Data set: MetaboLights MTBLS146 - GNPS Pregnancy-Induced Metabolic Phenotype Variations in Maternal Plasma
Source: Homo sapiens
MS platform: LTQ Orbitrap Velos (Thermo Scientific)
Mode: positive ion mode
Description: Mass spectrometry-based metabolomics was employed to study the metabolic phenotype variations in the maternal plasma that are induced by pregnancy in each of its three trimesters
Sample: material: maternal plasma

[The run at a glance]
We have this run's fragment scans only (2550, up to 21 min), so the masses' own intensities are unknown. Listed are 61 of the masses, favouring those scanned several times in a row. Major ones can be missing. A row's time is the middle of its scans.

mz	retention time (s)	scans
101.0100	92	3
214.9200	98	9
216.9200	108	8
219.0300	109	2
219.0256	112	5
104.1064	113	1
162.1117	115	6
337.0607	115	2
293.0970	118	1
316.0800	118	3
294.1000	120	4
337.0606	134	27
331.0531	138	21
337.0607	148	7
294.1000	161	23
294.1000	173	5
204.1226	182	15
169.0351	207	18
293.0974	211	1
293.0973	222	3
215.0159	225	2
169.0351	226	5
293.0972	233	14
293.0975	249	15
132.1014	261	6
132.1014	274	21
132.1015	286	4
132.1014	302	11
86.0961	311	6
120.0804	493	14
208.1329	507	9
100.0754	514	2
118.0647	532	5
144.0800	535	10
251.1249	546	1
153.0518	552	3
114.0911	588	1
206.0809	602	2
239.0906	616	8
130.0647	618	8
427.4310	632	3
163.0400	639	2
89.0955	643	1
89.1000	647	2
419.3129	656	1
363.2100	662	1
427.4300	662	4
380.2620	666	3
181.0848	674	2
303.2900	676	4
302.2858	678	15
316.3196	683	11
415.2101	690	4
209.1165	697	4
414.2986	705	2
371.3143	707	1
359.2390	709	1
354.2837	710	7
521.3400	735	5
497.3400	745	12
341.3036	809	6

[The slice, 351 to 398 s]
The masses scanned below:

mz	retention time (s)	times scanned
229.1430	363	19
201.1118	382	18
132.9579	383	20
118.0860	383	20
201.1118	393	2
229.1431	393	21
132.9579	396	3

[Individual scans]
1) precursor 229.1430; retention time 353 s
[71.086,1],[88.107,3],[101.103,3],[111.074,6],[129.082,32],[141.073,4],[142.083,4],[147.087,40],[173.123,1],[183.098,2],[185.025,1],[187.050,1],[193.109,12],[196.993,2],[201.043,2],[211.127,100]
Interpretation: Ion formula probably C12H21O4+. This scan alone may not settle the call. Much of the strong signal is not assigned to this ion.

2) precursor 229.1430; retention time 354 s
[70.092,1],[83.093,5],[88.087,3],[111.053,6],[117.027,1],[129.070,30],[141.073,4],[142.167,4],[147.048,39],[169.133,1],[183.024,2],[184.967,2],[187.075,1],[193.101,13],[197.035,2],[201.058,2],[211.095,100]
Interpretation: Ion formula probably C12H21O4+. This scan alone may not settle the call. Much of the strong signal is not assigned to this ion.

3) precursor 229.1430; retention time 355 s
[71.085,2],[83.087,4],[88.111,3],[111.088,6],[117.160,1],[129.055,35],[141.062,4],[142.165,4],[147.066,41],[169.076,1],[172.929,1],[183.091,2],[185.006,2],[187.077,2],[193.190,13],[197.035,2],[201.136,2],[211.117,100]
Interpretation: The ion is C12H21O4+. This scan alone may not settle the call. Much of the strong signal is not assigned to this ion.

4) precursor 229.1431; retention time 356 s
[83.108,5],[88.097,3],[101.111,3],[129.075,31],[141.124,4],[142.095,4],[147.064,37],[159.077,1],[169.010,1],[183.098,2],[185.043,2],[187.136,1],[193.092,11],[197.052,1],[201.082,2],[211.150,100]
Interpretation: The ion is C12H21O4+. This scan alone may not settle the call. Much of the strong signal is not assigned to this ion.

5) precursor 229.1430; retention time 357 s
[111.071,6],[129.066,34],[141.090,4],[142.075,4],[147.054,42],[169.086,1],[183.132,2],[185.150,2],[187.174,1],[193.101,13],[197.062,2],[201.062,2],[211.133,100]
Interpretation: Ion formula probably C12H21O4+. This scan alone may not settle the call.
Peaks: 211.133 C12H19O3+ (loss of H2O)

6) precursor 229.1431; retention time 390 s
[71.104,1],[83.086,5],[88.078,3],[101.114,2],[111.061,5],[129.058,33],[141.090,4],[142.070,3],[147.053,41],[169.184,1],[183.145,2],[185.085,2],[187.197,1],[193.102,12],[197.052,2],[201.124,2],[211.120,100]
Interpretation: The ion is C12H21O4+. This scan alone may not settle the call. Much of the strong signal is not assigned to this ion.

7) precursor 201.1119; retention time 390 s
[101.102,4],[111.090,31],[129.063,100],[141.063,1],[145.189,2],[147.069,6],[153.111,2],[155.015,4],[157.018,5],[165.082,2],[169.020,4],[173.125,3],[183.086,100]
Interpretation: Ion formula probably C10H17O4+. This scan alone may not settle the call. Much of the strong signal is not assigned to this ion.

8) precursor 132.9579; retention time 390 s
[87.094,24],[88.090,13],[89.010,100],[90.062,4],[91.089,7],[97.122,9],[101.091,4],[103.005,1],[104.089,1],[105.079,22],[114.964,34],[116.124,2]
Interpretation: Likely inorganic or metal-containing ion. This scan alone may not settle the call.

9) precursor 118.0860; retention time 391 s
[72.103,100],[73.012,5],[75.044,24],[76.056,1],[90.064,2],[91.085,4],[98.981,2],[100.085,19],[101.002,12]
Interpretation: Ion formula probably C5H12NO2+. Much of the strong signal is not assigned to this ion.

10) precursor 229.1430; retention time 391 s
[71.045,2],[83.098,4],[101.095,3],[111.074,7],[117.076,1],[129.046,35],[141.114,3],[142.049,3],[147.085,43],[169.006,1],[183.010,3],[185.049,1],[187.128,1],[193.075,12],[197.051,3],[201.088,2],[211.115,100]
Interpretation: Ion formula probably C12H21O4+. This scan alone may not settle the call. Much of the strong signal is not assigned to this ion.

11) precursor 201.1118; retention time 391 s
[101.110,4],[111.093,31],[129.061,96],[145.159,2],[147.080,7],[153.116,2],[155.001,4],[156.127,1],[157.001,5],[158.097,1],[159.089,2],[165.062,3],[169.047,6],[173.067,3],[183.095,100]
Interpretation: Ion formula probably C10H17O4+. This scan alone may not settle the call. Much of the strong signal is not assigned to this ion.

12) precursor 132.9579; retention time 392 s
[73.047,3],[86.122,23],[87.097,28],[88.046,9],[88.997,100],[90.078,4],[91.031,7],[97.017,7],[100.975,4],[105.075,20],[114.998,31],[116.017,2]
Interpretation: Likely inorganic or metal-containing ion. This scan alone may not settle the call.

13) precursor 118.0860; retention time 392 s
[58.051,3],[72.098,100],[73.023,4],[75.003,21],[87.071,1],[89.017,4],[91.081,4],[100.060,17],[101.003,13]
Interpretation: Ion formula probably C5H12NO2+. Much of the strong signal is not assigned to this ion.

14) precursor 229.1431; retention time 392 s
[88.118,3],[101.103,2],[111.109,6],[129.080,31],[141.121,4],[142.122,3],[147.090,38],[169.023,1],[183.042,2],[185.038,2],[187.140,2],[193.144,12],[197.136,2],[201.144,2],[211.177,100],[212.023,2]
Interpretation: Ion formula probably C12H21O4+. This scan alone may not settle the call. Much of the strong signal is not assigned to this ion.

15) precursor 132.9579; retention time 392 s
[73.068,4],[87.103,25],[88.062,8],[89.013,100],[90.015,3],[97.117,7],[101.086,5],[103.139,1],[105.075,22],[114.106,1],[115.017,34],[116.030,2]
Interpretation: Likely inorganic or metal-containing ion. This scan alone may not settle the call.

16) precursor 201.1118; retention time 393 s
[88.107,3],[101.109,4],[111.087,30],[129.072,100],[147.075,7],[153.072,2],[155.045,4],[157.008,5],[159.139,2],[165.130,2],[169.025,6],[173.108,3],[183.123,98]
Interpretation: Ion formula probably C10H17O4+. This scan alone may not settle the call. Much of the strong signal is not assigned to this ion.

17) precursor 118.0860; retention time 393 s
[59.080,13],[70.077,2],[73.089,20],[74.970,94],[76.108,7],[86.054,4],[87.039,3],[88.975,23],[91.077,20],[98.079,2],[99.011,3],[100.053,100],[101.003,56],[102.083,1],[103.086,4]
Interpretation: Ion formula probably C5H12NO2+. Much of the strong signal is not assigned to this ion.

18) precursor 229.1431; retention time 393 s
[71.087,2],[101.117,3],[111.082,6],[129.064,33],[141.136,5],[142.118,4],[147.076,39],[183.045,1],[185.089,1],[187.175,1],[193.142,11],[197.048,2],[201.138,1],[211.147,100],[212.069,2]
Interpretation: Ion formula probably C12H21O4+. This scan alone may not settle the call. Much of the strong signal is not assigned to this ion.

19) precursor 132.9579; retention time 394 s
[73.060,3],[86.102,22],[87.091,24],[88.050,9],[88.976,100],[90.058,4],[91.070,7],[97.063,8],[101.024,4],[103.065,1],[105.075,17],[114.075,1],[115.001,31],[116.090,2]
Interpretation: Likely inorganic or metal-containing ion. This scan alone may not settle the call.

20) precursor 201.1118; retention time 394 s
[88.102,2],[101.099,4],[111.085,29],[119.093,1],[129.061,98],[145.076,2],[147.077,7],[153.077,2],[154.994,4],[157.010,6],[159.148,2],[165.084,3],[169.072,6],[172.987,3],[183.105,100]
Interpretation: Ion formula probably C10H17O4+. This scan alone may not settle the call. Much of the strong signal is not assigned to this ion.

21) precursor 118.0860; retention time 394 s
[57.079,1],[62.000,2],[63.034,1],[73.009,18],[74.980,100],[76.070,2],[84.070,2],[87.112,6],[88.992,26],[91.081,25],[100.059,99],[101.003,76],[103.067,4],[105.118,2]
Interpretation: Ion formula probably C5H12NO2+. This scan alone may not settle the call. Much of the strong signal is not assigned to this ion.

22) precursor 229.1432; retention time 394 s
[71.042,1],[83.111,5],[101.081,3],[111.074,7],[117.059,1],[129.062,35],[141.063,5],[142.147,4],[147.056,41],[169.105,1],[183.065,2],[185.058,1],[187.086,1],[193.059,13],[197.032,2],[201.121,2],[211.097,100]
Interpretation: Ion formula probably C12H21O4+. This scan alone may not settle the call. Much of the strong signal is not assigned to this ion.

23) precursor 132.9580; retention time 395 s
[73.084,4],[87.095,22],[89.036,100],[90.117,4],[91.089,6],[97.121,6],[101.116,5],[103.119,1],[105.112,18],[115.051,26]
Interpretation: Likely inorganic or metal-containing ion. This scan alone may not settle the call.

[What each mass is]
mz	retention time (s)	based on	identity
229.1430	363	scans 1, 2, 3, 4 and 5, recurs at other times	tentatively C12H21O4+ (the spectrum may be mixed) (perhaps background, or a peak's tail)
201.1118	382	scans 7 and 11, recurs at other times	tentatively C10H17O4+ (the spectrum may be mixed) (perhaps background, or a peak's tail)
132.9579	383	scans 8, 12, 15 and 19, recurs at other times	probably an inorganic or metal-containing ion (perhaps background, or a peak's tail)
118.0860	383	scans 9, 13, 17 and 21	tentatively C5H12NO2+ (the spectrum may be mixed)
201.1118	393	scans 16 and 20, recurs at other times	tentatively C10H17O4+ (the spectrum may be mixed) (perhaps background, or a peak's tail)
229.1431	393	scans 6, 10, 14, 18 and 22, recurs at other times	probably C12H21O4+ (the spectrum may be mixed) (perhaps background, or a peak's tail)
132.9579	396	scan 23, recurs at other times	probably an inorganic or metal-containing ion (perhaps background, or a peak's tail)